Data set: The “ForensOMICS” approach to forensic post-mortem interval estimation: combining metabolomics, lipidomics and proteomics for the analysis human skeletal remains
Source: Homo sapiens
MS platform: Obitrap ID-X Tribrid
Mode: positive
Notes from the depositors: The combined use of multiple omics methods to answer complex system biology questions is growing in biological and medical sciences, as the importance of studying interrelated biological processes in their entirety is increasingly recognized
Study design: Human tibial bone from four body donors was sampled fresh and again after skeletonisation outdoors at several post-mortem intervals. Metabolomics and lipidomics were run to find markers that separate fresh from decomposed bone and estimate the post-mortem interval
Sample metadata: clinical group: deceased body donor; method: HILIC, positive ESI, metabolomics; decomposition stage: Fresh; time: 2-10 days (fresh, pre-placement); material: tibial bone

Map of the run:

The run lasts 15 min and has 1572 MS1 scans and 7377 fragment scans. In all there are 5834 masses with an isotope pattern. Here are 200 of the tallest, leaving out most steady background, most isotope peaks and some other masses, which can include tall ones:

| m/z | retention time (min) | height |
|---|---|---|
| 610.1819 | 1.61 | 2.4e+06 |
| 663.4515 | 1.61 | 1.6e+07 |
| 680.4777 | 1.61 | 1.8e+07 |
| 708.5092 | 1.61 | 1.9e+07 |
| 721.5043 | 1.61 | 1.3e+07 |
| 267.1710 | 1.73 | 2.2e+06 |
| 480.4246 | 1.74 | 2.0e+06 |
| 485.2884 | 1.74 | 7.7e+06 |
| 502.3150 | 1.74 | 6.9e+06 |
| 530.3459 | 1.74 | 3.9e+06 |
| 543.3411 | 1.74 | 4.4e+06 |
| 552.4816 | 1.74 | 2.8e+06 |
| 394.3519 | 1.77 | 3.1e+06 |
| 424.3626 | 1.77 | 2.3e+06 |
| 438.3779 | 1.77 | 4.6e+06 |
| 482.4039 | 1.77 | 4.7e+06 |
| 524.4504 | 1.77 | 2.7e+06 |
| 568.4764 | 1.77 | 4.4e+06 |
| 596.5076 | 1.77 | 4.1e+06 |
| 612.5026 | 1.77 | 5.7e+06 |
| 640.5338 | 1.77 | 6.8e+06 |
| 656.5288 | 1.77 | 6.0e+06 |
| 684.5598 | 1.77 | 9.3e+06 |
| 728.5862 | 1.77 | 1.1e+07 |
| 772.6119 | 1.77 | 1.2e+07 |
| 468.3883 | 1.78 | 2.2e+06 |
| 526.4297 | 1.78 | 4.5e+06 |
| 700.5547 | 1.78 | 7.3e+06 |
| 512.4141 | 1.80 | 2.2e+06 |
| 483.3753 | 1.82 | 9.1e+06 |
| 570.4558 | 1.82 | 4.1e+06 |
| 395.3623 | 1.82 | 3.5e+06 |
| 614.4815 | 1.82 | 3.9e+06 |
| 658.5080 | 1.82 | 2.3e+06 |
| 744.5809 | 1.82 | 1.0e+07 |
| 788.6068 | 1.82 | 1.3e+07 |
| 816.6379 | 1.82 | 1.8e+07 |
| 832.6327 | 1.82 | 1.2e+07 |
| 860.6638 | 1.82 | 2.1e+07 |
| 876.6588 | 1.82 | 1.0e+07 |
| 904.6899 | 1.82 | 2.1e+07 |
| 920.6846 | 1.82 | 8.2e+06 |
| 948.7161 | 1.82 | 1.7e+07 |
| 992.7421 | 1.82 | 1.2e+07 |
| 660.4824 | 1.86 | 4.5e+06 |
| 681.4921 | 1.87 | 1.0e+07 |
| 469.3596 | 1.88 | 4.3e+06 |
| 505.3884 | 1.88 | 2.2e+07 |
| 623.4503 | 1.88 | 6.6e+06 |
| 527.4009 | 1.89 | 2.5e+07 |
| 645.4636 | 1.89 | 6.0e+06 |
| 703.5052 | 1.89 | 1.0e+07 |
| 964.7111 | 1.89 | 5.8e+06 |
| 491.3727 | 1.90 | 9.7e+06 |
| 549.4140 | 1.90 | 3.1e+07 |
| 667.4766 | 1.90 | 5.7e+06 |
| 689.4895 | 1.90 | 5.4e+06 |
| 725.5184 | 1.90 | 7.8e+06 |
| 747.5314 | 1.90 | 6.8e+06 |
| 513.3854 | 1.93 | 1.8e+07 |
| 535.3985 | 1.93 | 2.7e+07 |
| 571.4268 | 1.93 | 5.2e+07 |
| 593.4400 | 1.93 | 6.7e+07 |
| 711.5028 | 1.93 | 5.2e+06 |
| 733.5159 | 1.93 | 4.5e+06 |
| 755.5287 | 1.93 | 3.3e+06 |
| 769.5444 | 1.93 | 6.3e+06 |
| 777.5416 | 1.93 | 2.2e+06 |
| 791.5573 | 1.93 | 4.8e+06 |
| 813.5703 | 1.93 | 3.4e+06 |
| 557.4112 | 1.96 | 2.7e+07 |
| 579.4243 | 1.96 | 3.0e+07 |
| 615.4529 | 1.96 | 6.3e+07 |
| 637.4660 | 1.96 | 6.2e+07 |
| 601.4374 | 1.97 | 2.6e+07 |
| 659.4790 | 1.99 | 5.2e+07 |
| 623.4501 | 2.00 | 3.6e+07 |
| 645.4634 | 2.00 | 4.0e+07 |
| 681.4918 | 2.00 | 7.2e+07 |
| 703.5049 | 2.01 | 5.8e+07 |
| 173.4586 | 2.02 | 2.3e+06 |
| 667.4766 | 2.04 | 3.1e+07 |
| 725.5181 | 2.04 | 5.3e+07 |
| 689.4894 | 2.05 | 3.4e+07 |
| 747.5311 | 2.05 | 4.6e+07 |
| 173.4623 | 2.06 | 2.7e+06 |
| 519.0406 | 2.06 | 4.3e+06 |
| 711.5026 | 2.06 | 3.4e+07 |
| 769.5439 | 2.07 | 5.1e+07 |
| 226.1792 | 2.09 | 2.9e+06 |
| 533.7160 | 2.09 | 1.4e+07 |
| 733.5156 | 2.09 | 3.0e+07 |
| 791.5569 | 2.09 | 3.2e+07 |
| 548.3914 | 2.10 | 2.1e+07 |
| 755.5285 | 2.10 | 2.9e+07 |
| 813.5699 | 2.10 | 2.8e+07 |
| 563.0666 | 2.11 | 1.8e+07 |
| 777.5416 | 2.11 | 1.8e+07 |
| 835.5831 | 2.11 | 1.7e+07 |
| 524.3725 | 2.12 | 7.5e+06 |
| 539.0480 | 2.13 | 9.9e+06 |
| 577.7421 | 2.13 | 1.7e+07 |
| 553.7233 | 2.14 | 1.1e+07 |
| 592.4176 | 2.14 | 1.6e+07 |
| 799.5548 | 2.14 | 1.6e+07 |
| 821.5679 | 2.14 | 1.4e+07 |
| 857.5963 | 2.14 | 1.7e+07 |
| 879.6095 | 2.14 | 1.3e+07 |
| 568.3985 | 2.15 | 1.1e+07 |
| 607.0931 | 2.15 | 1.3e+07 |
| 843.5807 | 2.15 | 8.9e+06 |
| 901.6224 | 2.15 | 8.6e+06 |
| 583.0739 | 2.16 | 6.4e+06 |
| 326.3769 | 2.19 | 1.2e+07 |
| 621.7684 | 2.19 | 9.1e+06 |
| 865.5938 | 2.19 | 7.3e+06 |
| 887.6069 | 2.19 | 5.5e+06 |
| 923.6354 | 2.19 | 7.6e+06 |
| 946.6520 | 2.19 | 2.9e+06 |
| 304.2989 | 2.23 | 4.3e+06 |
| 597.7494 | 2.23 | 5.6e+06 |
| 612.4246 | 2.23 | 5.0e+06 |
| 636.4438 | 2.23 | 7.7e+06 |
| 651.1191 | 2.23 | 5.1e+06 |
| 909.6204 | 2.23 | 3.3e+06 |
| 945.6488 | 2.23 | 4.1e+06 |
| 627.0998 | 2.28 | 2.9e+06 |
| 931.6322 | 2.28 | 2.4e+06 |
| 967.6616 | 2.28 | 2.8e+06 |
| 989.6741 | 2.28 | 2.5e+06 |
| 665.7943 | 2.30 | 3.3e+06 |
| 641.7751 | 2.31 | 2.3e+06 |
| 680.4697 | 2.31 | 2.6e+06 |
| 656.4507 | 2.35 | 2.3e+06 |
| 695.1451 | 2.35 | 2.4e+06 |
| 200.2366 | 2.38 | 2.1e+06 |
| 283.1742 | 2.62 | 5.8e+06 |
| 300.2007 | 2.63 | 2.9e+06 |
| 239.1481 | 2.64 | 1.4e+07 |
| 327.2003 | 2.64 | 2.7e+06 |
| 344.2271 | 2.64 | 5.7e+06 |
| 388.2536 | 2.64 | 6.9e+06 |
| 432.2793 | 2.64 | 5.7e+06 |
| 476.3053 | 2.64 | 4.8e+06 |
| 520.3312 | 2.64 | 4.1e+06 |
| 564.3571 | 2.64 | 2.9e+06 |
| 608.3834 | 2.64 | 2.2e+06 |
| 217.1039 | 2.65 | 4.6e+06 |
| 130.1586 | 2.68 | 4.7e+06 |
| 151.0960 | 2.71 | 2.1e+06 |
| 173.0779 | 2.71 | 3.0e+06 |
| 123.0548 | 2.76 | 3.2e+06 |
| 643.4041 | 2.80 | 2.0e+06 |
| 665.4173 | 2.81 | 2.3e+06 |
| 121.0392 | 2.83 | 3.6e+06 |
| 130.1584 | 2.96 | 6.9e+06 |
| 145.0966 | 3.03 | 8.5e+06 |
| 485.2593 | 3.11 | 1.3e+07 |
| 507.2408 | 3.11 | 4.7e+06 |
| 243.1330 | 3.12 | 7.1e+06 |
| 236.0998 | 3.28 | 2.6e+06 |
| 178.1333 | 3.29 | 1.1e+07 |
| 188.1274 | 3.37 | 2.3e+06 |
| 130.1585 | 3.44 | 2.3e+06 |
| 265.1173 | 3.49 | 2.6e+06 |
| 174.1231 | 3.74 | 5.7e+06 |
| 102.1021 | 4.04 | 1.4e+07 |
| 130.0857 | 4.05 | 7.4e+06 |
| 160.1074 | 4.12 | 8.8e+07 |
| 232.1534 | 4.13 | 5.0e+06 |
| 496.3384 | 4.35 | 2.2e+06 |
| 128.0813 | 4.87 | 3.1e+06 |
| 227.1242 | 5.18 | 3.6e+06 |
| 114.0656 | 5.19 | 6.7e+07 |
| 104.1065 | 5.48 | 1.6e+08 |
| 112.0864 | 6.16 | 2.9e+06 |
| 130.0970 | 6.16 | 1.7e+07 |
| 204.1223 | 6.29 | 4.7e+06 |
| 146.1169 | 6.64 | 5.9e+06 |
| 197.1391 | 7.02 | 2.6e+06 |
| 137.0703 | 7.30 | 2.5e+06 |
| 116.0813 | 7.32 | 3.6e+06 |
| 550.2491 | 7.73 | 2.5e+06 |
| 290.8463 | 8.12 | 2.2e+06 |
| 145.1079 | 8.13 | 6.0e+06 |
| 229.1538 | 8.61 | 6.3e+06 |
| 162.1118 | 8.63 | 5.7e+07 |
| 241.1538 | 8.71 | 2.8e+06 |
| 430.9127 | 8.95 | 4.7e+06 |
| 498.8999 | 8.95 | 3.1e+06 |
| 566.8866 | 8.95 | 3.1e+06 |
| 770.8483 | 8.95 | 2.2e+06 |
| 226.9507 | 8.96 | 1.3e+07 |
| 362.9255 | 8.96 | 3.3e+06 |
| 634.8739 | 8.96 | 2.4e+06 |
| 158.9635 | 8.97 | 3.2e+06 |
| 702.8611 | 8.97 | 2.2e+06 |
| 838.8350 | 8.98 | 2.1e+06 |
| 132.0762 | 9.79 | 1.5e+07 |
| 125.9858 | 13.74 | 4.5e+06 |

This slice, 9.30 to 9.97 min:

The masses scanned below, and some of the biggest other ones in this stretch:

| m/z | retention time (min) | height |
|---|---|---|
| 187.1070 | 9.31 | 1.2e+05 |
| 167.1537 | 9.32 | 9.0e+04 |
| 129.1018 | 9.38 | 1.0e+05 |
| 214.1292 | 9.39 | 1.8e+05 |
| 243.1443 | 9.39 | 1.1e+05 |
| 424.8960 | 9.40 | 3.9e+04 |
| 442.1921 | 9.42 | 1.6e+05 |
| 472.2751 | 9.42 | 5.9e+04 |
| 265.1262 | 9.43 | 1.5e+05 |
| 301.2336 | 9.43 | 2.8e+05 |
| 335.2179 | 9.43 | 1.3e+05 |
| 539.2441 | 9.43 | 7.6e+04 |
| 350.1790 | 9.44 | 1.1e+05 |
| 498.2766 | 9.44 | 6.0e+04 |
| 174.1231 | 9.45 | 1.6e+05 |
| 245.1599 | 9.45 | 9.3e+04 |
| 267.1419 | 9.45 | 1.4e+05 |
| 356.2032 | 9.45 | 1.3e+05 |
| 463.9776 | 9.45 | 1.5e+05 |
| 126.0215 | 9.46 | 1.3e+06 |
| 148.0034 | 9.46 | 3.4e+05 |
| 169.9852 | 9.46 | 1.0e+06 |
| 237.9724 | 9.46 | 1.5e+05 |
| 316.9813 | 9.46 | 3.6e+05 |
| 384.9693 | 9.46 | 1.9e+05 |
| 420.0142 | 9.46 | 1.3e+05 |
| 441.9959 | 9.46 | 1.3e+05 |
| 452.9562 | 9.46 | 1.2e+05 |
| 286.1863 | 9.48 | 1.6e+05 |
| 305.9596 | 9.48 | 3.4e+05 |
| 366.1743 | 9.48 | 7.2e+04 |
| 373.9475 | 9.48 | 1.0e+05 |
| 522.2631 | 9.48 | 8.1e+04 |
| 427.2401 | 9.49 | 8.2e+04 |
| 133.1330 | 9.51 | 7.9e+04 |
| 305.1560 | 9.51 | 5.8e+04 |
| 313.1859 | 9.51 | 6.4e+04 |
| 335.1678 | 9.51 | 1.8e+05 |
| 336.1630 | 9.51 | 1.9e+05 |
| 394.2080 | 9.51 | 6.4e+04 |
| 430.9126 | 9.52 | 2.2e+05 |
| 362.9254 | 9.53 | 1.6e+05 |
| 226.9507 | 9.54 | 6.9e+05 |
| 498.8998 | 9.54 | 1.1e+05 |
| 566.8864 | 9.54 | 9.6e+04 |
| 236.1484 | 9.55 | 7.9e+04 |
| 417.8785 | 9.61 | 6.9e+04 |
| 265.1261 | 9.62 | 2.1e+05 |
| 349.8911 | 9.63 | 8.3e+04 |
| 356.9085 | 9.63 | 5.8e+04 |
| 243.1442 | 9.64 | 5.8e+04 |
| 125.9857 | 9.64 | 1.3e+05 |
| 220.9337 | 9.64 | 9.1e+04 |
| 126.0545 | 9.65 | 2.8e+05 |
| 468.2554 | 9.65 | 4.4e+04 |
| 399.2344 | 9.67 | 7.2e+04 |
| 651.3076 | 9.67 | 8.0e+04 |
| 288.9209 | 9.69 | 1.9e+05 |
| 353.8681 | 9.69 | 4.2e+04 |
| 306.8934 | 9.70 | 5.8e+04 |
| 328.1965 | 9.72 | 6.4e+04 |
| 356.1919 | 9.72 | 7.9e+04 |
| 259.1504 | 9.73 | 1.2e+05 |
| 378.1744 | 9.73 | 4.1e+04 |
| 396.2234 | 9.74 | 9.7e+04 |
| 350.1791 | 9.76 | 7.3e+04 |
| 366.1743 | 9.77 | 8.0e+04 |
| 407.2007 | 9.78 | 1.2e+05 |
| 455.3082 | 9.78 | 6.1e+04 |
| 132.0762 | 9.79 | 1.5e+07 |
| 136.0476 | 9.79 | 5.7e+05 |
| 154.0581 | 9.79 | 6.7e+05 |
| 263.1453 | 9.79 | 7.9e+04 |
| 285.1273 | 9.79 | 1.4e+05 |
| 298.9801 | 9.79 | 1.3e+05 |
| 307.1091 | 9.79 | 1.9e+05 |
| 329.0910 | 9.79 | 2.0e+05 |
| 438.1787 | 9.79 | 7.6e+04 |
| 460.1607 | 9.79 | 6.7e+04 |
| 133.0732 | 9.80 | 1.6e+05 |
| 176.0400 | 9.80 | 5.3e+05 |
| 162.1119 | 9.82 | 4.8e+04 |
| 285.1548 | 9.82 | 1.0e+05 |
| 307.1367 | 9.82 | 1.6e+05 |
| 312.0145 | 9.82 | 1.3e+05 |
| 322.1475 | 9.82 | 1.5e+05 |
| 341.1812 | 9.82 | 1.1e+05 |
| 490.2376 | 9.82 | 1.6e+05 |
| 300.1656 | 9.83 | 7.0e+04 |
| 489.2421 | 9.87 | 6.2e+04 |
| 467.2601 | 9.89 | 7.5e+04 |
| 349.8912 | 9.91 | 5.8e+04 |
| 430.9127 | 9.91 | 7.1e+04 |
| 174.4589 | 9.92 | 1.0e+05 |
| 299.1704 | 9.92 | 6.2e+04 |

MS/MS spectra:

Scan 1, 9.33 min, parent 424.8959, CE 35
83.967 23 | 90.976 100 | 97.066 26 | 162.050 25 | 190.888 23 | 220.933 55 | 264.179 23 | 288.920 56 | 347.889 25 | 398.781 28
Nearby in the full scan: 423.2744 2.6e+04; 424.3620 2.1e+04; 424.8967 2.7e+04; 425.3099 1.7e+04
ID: Reads as inorganic or metal-containing ion. Estimated probability 0.65. The spectrum may be mixed.

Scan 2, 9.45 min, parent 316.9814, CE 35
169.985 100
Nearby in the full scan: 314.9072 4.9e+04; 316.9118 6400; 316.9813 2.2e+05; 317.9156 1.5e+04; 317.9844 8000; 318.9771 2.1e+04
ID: Reads as inorganic or metal-containing ion. Estimated probability 0.65.

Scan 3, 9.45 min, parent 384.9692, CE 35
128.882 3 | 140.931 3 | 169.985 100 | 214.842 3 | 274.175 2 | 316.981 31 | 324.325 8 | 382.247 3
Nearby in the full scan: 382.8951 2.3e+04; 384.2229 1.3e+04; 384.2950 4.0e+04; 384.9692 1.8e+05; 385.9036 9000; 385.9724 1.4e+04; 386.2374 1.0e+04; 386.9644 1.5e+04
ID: Reads as inorganic or metal-containing ion. Estimated probability 0.80.

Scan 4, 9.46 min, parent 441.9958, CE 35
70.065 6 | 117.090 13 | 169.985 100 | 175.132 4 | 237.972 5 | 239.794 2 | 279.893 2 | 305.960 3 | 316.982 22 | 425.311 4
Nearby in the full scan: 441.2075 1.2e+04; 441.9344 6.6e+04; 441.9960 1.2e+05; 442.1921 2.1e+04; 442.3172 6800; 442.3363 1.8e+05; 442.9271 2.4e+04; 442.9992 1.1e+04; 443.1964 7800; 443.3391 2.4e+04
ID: Reads as inorganic or metal-containing ion. Estimated probability 0.80. The spectrum may be mixed.

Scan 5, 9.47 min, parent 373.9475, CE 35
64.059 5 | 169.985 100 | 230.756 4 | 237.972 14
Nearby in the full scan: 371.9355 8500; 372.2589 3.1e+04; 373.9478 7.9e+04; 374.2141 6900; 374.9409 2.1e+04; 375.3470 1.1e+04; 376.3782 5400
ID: Reads as inorganic or metal-containing ion. Estimated probability 0.65.

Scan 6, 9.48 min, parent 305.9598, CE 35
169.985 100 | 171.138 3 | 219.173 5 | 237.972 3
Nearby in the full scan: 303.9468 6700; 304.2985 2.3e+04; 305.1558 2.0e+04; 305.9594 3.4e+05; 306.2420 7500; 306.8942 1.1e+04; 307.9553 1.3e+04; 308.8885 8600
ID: No confident match or formula.

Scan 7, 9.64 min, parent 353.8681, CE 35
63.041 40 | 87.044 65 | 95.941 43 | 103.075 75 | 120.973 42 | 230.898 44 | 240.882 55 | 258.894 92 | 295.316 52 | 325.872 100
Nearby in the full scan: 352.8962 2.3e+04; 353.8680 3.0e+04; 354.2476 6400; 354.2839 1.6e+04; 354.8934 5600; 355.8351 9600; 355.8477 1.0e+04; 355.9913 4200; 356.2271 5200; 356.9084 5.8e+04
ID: Reads as inorganic or metal-containing ion. Estimated probability 0.65.

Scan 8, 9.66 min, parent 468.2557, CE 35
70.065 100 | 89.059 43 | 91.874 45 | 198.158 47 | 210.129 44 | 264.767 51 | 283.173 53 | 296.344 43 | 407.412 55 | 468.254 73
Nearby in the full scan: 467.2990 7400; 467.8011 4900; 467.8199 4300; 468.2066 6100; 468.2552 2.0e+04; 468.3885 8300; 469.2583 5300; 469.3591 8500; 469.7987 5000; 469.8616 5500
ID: Best ion formula, uncertain: C20H34N7O6+. A better scan would help confirm this. Estimated probability 0.69. The spectrum may be mixed.
Assigned peaks:
- 70.065 C4H8N+
- 89.059 C4H9O2+
- 198.158 C10H20N3O+
- 283.173 C11H21N7O2+•
- 468.254 precursor

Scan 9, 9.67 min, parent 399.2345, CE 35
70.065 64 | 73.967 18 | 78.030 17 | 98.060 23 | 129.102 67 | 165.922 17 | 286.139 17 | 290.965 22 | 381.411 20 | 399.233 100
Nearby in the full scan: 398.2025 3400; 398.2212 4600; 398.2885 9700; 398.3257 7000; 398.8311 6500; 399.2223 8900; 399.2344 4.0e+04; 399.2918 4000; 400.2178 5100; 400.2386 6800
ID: Not annotated.

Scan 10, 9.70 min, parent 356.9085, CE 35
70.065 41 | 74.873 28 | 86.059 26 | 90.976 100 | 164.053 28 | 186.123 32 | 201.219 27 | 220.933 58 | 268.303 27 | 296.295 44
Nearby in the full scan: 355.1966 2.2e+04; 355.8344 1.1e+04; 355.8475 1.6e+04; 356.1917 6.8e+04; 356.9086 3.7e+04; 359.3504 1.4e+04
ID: Unassigned.

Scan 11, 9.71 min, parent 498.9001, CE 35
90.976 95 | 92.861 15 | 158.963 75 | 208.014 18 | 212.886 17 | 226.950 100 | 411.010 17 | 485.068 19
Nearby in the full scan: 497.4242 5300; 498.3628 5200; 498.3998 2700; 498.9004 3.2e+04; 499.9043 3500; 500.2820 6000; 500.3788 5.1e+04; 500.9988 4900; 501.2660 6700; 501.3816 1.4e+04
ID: Reads as salt cluster ion. Estimated probability 0.96.

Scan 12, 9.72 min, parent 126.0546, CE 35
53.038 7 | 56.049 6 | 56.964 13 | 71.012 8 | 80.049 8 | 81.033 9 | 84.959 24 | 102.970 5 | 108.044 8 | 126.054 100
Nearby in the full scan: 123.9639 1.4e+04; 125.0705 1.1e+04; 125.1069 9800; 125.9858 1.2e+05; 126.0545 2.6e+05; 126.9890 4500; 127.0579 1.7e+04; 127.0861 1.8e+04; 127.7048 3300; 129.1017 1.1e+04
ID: Likely formula C6H7NO2 ([M+H]+, ion C6H8NO2+). Estimated probability 0.80.
Candidates for C6H7NO2 [M+H]+, with the chance of each:
- 0.09 7-methyl-4H-1,4-oxazepin-5-one, CC1=CC(=O)NC=CO1
- 0.06 2-methyl-4H-1,4-oxazepin-5-one, CC1=CNC(=O)C=CO1
- 0.04 Cc1occc(=O)c1N (in silico)
- 0.03 2-methyl-1,4-oxazepin-6-ol, CC1=CN=CC(O)=CO1
- 0.03 Cc1c(N)occc1=O (in silico)
- 0.75 none of these
Assigned peaks:
- 53.038 C4H5+ loss of C2H3NO2
- 56.049 C3H6N+ loss of C3H2O2
- 71.012 C3H3O2+ loss of C3H5N
- 80.049 C5H6N+ loss of CH2O2
- 81.033 C5H5O+ loss of CH3NO
- 108.044 C6H6NO+ loss of H2O
- 126.054 precursor

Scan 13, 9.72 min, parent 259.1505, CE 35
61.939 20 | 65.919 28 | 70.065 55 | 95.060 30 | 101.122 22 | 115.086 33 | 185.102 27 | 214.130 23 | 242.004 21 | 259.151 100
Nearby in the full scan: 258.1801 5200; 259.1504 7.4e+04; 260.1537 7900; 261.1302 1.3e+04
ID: Best ion formula, uncertain: C9H19N6O3+. A better scan would help confirm this. Estimated probability 0.75.
Assigned peaks:
- 70.065 C4H8N+ loss of C5H11N5O3
- 95.060 C5H7N2+ loss of C4H12N4O3
- 115.086 C5H11N2O+ loss of C4H8N4O2
- 185.102 C7H13N4O2+ loss of C2H6N2O
- 214.130 C8H16N5O2+ loss of CH3NO
- 259.151 precursor

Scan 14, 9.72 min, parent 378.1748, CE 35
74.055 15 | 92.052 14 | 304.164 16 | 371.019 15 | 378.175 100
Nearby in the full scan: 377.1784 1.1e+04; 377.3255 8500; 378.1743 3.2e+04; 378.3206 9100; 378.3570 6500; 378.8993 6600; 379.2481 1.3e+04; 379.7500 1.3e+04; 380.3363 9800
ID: Best ion formula, uncertain: C15H25N5NaO5+. This ion alone may not settle the call.

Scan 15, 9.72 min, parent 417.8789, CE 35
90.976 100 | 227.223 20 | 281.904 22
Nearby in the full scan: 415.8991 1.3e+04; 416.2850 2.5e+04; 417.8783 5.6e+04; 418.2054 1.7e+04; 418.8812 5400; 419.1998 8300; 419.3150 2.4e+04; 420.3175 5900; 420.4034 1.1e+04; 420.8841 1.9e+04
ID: Reads as inorganic or metal-containing ion. A better scan would help confirm this. Estimated probability 0.78.

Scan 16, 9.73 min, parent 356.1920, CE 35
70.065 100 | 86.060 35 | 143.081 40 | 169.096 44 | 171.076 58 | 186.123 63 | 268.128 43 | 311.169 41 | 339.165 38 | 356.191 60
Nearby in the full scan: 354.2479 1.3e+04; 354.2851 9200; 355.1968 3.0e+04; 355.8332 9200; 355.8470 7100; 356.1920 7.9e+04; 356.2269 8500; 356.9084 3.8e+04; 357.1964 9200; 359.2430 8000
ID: Likely formula C15H25N5O5 ([M+H]+, ion C15H26N5O5+). Estimated probability 0.94. Class: Carboxylic acids and derivatives.
Assigned peaks:
- 70.065 C4H8N+
- 86.060 C4H8NO+
- 143.081 C6H11N2O2+
- 169.096 C8H13N2O2+ loss of C7H13N3O3
- 171.076 C7H11N2O3+ loss of C8H15N3O2
- 186.123 C8H16N3O2+ loss of C7H10N2O3
- 268.128 C12H18N3O4+ loss of C3H8N2O
- 311.169 C14H23N4O4+ loss of CH3NO
- 339.165 C15H23N4O5+ loss of NH3
- 356.191 precursor

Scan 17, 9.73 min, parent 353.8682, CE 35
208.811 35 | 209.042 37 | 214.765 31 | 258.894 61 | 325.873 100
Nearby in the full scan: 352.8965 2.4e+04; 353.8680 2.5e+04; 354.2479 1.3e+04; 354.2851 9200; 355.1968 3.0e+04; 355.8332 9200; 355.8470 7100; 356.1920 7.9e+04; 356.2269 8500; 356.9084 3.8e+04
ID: Reads as inorganic or metal-containing ion. Estimated probability 0.65.

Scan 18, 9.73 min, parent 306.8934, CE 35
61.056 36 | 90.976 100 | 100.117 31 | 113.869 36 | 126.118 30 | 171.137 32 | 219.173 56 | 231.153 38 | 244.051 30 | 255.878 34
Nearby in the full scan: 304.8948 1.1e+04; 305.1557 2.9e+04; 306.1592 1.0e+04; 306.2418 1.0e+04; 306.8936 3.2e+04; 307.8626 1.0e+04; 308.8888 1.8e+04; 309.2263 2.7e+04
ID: Reads as inorganic or metal-containing ion. A better scan would help confirm this. Estimated probability 0.78.

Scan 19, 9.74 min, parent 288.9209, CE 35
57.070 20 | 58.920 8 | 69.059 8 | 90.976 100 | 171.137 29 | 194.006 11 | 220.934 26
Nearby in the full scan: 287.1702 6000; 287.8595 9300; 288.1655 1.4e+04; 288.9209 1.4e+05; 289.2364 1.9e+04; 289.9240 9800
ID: Unassigned.

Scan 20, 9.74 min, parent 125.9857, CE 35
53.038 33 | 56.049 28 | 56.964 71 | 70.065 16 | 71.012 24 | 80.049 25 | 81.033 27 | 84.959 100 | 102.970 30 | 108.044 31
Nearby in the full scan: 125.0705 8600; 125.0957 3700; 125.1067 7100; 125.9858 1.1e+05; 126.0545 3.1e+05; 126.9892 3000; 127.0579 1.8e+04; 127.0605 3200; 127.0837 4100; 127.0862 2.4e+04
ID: Not annotated. The spectrum may be mixed.

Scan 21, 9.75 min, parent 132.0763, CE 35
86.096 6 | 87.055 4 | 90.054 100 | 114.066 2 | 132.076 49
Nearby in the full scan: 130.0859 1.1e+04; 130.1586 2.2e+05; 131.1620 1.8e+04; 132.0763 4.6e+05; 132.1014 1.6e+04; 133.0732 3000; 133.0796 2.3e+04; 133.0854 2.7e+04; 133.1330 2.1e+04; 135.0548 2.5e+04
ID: [M+H]+ of C4H9N3O2, probably Creatine, CN(CC(=O)O)C(=N)N. Estimated probability 0.88. Class: Carboxylic acids and derivatives.
Candidates for C4H9N3O2 [M+H]+, with the chance of each:
- 0.88 Creatine, CN(CC(=O)O)C(=N)N
- 0.12 none of these
Assigned peaks:
- 90.054 C3H8NO2+ loss of CH2N2
- 132.076 precursor

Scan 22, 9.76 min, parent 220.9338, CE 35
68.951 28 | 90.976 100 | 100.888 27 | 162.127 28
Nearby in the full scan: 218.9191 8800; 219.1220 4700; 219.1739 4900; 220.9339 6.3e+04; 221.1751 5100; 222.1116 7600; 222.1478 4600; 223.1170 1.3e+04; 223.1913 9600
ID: Reads as inorganic or metal-containing ion. Estimated probability 0.65.

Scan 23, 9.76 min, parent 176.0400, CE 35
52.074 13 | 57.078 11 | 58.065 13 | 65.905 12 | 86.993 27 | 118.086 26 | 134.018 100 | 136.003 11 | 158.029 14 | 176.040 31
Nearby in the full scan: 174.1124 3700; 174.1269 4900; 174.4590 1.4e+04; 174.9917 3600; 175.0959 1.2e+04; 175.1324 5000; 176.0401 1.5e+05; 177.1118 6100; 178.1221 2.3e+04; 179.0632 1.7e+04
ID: Comes out with scan 21, and together they fit one molecule, C4H9N3O2, as [M+H]+ there and [M+2Na-H]+ here. Without that clue: Precursor loses H2O to 158.029.

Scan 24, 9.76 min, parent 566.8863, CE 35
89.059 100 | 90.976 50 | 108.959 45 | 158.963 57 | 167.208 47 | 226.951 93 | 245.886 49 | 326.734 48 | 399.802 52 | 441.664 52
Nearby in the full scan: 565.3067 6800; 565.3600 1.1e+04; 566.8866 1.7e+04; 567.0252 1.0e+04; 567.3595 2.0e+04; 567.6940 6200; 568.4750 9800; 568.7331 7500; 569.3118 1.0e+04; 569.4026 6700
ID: Reads as salt cluster ion. Estimated probability 0.65. The spectrum may be mixed.

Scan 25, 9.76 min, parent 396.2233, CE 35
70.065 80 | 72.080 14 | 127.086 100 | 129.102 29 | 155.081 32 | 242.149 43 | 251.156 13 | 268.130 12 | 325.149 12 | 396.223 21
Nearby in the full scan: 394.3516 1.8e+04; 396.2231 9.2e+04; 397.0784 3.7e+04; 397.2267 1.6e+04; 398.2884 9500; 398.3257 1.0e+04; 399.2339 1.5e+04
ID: Likely formula C18H29N5O5 ([M+H]+, ion C18H30N5O5+). Estimated probability 0.94. Class: Carboxylic acids and derivatives.
Candidates for C18H29N5O5 [M+H]+, with the chance of each:
- 0.15 NCC(=O)N1CCCC1C(=O)N1CC(O)CC1C(=O)NCC(=O)N1CCCC1 (in silico)
- 0.85 none of these
Assigned peaks:
- 70.065 C4H8N+
- 72.080 C4H10N+
- 127.086 C6H11N2O+
- 129.102 C6H13N2O+
- 155.081 C7H11N2O2+
- 242.149 C11H20N3O3+ loss of C7H10N2O2
- 325.149 C14H21N4O5+ loss of C4H9N
- 396.223 precursor

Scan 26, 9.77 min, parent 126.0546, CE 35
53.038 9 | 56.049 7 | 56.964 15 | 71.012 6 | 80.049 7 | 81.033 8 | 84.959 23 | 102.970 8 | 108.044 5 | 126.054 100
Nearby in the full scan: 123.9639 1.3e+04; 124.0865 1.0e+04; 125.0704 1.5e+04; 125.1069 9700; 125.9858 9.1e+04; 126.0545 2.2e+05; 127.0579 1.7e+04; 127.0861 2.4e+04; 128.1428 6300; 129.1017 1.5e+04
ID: Likely formula C6H7NO2 ([M+H]+, ion C6H8NO2+). Estimated probability 0.80.
Candidates for C6H7NO2 [M+H]+, with the chance of each:
- 0.09 7-methyl-4H-1,4-oxazepin-5-one, CC1=CC(=O)NC=CO1
- 0.06 2-methyl-4H-1,4-oxazepin-5-one, CC1=CNC(=O)C=CO1
- 0.04 Cc1occc(=O)c1N (in silico)
- 0.03 2-methyl-1,4-oxazepin-6-ol, CC1=CN=CC(O)=CO1
- 0.03 Cc1c(N)occc1=O (in silico)
- 0.75 none of these
Assigned peaks:
- 53.038 C4H5+ loss of C2H3NO2
- 56.049 C3H6N+ loss of C3H2O2
- 71.012 C3H3O2+ loss of C3H5N
- 80.049 C5H6N+ loss of CH2O2
- 81.033 C5H5O+ loss of CH3NO
- 108.044 C6H6NO+ loss of H2O
- 126.054 precursor

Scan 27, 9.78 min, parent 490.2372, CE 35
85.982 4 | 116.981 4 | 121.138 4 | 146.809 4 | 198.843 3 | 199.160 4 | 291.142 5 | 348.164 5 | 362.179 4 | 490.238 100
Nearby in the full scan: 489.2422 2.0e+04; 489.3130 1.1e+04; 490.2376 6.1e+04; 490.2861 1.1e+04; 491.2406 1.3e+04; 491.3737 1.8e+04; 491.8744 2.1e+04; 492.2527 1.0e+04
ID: Best ion formula, uncertain: C20H33N7NaO6+. This ion alone may not settle the call.

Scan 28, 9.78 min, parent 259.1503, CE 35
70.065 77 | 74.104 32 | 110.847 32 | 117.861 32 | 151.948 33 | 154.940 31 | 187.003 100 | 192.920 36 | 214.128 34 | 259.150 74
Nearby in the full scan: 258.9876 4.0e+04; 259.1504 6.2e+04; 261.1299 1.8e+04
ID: Best ion formula, uncertain: C9H19N6O3+. A better scan would help confirm this. Some main peaks are unassigned, so the spectrum may be mixed.

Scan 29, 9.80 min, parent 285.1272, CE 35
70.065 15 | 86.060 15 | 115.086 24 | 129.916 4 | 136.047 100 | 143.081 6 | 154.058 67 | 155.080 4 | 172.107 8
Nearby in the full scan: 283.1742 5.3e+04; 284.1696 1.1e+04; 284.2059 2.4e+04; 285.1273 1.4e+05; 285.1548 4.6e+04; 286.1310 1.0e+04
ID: Appears at about the same time as scan 21, and the two masses fit one molecule, C4H9N3O2, as [M+H]+ there and [2M+Na]+ here. Tentatively Creatine, CN(CC(=O)O)C(=N)N (C4H9N3O2, [2M+Na]+). This ion alone may not settle the call. Estimated probability 0.60.
Assigned peaks:
- 70.065 C4H8N+
- 86.060 C4H8NO+ loss of C4H10N5NaO3
- 115.086 C5H11N2O+ loss of C3H7N4NaO3
- 136.047 C4H7N3NaO+ loss of C4H11N3O3
- 143.081 C6H11N2O2+ loss of C2H7N4NaO2
- 154.058 C4H9N3NaO2+ loss of C4H9N3O2
- 172.107 C7H14N3O2+ loss of CH4N3NaO2

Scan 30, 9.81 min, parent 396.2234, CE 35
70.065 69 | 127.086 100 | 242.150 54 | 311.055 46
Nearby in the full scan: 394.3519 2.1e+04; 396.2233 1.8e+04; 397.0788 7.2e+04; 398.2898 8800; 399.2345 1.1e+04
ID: Likely formula C18H29N5O5 ([M+H]+, ion C18H30N5O5+). A better scan would help confirm this. Estimated probability 0.89.
Candidates for C18H29N5O5 [M+H]+, with the chance of each:
- 0.12 NCC(=O)N1CCCC1C(=O)N1CC(O)CC1C(=O)NCC(=O)N1CCCC1 (in silico)
- 0.88 none of these
Assigned peaks:
- 70.065 C4H8N+
- 127.086 C6H11N2O+

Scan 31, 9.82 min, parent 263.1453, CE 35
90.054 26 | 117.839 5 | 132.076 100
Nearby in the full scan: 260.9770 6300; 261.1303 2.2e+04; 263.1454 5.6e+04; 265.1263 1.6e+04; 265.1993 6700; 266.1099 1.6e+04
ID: Appears at about the same time as scan 21, and the two masses fit one molecule, C4H9N3O2, as [M+H]+ there and [2M+H]+ here. [2M+H]+ of C4H9N3O2, probably Creatine, CN(CC(=O)O)C(=N)N. Estimated probability 0.78. Class: Carboxylic acids and derivatives. This ion alone may not settle the call.
Assigned peaks:
- 90.054 C3H8NO2+ loss of C5H11N5O2
- 132.076 C4H10N3O2+ loss of C4H9N3O2

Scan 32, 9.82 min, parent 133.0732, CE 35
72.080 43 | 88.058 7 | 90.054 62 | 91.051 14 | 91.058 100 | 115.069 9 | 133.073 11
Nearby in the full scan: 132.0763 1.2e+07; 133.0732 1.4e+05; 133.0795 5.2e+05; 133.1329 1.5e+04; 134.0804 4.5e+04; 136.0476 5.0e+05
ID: Unassigned. The spectrum may be mixed.

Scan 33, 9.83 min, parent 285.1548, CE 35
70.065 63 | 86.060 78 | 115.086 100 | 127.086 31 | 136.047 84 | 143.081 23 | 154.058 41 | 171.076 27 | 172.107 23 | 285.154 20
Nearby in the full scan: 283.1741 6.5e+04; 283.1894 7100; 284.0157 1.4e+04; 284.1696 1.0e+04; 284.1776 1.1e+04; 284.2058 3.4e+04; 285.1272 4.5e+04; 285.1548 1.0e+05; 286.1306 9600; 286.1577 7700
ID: Likely formula C12H20N4O4 ([M+H]+, ion C12H21N4O4+). Estimated probability 0.95. Class: Carboxylic acids and derivatives.
Candidates for C12H20N4O4 [M+H]+, with the chance of each:
- 0.21 NC(=O)C1CCCN1C(=O)CNC(=O)C1CC(O)CN1 (in silico)
- 0.79 none of these
Assigned peaks:
- 70.065 C4H8N+
- 86.060 C4H8NO+ loss of C8H13N3O3
- 115.086 C5H11N2O+ loss of C7H10N2O3
- 127.086 C6H11N2O+ loss of C6H10N2O3
- 143.081 C6H11N2O2+ loss of C6H10N2O2
- 171.076 C7H11N2O3+ loss of C5H10N2O
- 172.107 C7H14N3O2+ loss of C5H7NO2
- 285.154 precursor

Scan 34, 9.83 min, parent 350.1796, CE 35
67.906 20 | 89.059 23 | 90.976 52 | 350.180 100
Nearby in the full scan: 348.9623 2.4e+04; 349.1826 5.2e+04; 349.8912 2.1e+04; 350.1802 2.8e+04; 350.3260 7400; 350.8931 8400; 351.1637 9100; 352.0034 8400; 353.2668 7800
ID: Best ion formula, uncertain: C14H25N5NaO4+. This ion alone may not settle the call. The spectrum may be mixed.

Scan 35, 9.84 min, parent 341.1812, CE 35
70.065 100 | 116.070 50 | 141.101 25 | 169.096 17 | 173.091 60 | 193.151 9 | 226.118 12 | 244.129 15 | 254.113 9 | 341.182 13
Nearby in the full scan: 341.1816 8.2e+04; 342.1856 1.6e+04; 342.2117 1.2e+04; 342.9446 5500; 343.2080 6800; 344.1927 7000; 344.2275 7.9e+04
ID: Likely formula C15H24N4O5 ([M+H]+, ion C15H25N4O5+). Estimated probability 0.99.
Candidates for C15H24N4O5 [M+H]+, with the chance of each:
- 0.23 CC(NC(=O)C1CCCN1)C(=O)NCC(=O)N1CCCC1C(=O)O (in silico)
- 0.77 none of these
Assigned peaks:
- 70.065 C4H8N+
- 116.070 C5H10NO2+
- 141.101 C7H13N2O+
- 169.096 C8H13N2O2+ loss of C7H12N2O3
- 173.091 C7H13N2O3+ loss of C8H12N2O2
- 226.118 C10H16N3O3+ loss of C5H9NO2
- 244.129 C10H18N3O4+ loss of C5H7NO
- 254.113 C11H16N3O4+ loss of C4H9NO
- 341.182 precursor

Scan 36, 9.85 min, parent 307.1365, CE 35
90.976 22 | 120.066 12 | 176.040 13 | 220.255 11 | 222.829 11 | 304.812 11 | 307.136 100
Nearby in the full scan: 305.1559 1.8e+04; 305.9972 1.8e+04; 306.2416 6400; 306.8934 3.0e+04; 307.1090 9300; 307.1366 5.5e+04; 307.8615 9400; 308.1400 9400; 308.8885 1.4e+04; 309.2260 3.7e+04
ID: Best ion formula, uncertain: C12H20N4NaO4+. A better scan would help confirm this.

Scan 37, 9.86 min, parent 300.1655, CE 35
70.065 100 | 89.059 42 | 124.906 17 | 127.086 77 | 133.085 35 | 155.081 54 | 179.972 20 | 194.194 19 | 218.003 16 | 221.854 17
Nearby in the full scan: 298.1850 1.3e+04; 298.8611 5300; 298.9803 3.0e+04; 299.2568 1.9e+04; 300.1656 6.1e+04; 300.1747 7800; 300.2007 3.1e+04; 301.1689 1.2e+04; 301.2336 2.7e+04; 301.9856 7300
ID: Likely formula C12H21N5O4 ([M+H]+, ion C12H22N5O4+). Estimated probability 0.96. Class: Polypeptides.
Candidates for C12H21N5O4 [M+H]+, with the chance of each:
- 0.21 CC(NC(=O)C1CCCN1C(=O)CN)C(=O)NCC(N)=O (in silico)
- 0.79 none of these
Assigned peaks:
- 70.065 C4H8N+
- 89.059 C4H9O2+
- 127.086 C6H11N2O+ loss of C6H11N3O3
- 133.085 C6H13O3+ loss of C6H9N5O
- 155.081 C7H11N2O2+ loss of C5H11N3O2

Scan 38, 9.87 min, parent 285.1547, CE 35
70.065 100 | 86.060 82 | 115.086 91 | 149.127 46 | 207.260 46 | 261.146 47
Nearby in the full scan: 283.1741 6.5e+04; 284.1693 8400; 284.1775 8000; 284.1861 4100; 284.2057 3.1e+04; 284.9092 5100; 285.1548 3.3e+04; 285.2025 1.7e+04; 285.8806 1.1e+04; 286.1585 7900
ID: Best ion formula, uncertain: C12H21N4O4+. Estimated probability 0.74.
Candidates for C12H20N4O4 [M+H]+, with the chance of each:
- 0.16 CC(=O)NC(C)C(=O)NCC(=O)N1CCCC1C(N)=O (in silico)
- 0.84 none of these
Assigned peaks:
- 70.065 C4H8N+
- 86.060 C4H8NO+ loss of C8H13N3O3
- 115.086 C5H11N2O+ loss of C7H10N2O3
- 149.127 C6H17N2O2+ loss of C6H4N2O2

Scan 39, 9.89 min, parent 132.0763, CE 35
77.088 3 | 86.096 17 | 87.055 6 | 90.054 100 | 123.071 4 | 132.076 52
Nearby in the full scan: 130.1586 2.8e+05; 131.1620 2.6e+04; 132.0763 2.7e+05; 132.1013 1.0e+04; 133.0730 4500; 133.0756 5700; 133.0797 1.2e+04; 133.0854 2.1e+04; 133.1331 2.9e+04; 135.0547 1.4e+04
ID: [M+H]+ of C4H9N3O2, probably Creatine, CN(CC(=O)O)C(=N)N. Estimated probability 0.88. Class: Carboxylic acids and derivatives.
Candidates for C4H9N3O2 [M+H]+, with the chance of each:
- 0.88 Creatine, CN(CC(=O)O)C(=N)N
- 0.12 none of these
Assigned peaks:
- 87.055 C3H7N2O+ loss of CH3NO
- 90.054 C3H8NO2+ loss of CH2N2
- 132.076 precursor

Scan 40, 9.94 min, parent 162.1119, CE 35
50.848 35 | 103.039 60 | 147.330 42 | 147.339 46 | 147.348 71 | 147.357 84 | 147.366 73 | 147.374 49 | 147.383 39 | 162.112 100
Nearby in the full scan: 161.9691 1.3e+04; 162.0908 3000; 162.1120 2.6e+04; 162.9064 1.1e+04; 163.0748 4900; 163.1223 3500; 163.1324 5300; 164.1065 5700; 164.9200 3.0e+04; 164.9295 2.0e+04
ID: Composition C7H16NO3+; not identified further. A better scan would help confirm this. Some main peaks are unassigned, so the spectrum may be mixed.

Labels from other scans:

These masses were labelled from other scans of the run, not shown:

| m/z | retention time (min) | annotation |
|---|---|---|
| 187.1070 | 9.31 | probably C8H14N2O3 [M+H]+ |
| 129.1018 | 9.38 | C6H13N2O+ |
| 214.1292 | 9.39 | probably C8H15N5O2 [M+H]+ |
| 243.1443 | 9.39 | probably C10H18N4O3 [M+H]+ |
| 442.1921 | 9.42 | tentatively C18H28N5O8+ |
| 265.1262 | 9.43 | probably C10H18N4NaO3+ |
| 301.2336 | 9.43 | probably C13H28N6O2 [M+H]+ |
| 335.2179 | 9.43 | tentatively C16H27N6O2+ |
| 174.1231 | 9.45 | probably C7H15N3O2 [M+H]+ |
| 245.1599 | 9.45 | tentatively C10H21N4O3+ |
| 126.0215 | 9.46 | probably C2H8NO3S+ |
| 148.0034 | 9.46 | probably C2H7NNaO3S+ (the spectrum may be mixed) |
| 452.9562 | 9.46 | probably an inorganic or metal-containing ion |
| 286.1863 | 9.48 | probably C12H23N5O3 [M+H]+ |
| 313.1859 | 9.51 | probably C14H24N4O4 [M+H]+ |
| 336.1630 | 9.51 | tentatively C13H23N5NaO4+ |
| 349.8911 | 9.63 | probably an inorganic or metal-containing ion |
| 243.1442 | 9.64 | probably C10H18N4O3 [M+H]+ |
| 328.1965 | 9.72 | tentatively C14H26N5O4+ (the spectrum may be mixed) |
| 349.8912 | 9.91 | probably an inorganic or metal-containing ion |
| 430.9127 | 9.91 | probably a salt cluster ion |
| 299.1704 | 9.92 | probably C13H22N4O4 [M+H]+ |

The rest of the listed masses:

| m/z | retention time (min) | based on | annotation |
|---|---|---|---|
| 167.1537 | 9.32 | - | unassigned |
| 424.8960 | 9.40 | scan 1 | probably an inorganic or metal-containing ion |
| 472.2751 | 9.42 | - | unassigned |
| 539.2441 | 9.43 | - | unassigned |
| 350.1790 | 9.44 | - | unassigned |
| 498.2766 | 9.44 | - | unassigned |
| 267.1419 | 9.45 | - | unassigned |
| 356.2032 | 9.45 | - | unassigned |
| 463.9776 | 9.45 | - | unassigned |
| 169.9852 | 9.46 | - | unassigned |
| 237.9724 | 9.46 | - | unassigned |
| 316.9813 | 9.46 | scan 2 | probably an inorganic or metal-containing ion |
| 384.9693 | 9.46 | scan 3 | probably an inorganic or metal-containing ion |
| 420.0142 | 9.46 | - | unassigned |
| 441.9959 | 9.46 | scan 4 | probably an inorganic or metal-containing ion |
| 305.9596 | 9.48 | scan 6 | unassigned |
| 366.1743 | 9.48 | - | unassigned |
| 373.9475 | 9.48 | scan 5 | probably an inorganic or metal-containing ion |
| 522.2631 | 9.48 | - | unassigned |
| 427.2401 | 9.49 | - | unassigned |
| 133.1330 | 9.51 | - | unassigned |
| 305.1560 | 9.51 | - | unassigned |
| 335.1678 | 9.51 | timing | probably [M+Na]+ of the molecule that gives 313.1859 (C14H24N4O4) |
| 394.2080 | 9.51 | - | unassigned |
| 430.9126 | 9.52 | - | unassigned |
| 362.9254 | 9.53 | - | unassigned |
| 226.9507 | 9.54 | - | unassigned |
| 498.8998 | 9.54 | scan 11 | probably a salt cluster ion |
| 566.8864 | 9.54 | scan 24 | probably a salt cluster ion |
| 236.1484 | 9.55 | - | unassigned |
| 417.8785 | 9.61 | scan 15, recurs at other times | probably an inorganic or metal-containing ion (perhaps background, or a peak's tail) |
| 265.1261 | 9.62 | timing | probably [M+Na]+ of the molecule that gives 243.1442 (C10H18N4O3) |
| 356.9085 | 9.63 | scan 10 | unassigned |
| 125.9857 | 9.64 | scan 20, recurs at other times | unassigned (perhaps background, or a peak's tail) |
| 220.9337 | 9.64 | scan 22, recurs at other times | probably an inorganic or metal-containing ion (perhaps background, or a peak's tail) |
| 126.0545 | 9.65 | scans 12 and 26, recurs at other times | probably C6H7NO2 [M+H]+ (perhaps background, or a peak's tail) |
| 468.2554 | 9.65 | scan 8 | tentatively C20H34N7O6+ (the spectrum may be mixed) |
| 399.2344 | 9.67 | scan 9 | unassigned |
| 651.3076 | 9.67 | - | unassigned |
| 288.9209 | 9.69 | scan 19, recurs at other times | unassigned (perhaps background, or a peak's tail) |
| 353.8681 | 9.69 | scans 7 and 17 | probably an inorganic or metal-containing ion |
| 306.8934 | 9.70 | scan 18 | probably an inorganic or metal-containing ion |
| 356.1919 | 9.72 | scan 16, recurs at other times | probably C15H25N5O5 [M+H]+ (perhaps background, or a peak's tail) |
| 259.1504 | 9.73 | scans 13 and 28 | tentatively C9H19N6O3+ |
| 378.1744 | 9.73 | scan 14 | tentatively C15H25N5NaO5+ |
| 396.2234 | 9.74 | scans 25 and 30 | probably C18H29N5O5 [M+H]+ |
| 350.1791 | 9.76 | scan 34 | tentatively C14H25N5NaO4+ (the spectrum may be mixed) |
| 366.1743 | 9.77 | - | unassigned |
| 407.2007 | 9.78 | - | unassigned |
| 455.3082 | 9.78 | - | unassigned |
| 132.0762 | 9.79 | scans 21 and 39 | likely Creatine, C4H9N3O2 [M+H]+ |
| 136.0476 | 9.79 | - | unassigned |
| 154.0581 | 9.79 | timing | probably [M+Na]+ of the molecule that gives 132.0762 (likely Creatine) |
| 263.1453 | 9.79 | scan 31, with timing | probably [2M+H]+ of the molecule that gives 132.0762 (likely Creatine) |
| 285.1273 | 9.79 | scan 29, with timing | probably [2M+Na]+ of the molecule that gives 132.0762 (likely Creatine) |
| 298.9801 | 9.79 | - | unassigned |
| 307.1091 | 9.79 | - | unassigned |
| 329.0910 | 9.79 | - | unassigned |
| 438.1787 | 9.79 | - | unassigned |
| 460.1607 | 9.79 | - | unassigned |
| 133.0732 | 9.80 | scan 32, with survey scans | probably an isotope peak of 132.0762 |
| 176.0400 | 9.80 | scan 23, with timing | probably [M+2Na-H]+ of the molecule that gives 132.0762 (likely Creatine) |
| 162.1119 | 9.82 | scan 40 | probably C7H16NO3+ (the spectrum may be mixed) |
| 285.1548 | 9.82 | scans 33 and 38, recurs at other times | probably C12H20N4O4 [M+H]+ (perhaps background, or a peak's tail) |
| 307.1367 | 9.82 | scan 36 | tentatively C12H20N4NaO4+ |
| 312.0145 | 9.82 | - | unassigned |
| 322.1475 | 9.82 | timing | probably [M+Na]+ of the molecule that gives 300.1656 (C12H21N5O4) |
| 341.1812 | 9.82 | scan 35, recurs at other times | probably C15H24N4O5 [M+H]+ (perhaps background, or a peak's tail) |
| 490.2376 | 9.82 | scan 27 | tentatively C20H33N7NaO6+ |
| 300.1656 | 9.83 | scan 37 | probably C12H21N5O4 [M+H]+ |
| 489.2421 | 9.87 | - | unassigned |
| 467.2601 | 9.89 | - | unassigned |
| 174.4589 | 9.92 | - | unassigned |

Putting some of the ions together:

- At 9.51 min, 2 masses probably come from one molecule, C14H24N4O4: 313.1859 [M+H]+ and 335.1678 [M+Na]+.
- At 9.64 min, 2 masses probably come from one molecule, C10H18N4O3: 243.1442 [M+H]+ and 265.1261 [M+Na]+.
- At 9.79 min, 5 masses probably come from one molecule, likely Creatine (C4H9N3O2): 132.0762 [M+H]+, 154.0581 [M+Na]+, 176.0400 [M+2Na-H]+, 263.1453 [2M+H]+ and 285.1273 [2M+Na]+.
- At 9.83 min, 2 masses probably come from one molecule, C12H21N5O4: 300.1656 [M+H]+ and 322.1475 [M+Na]+.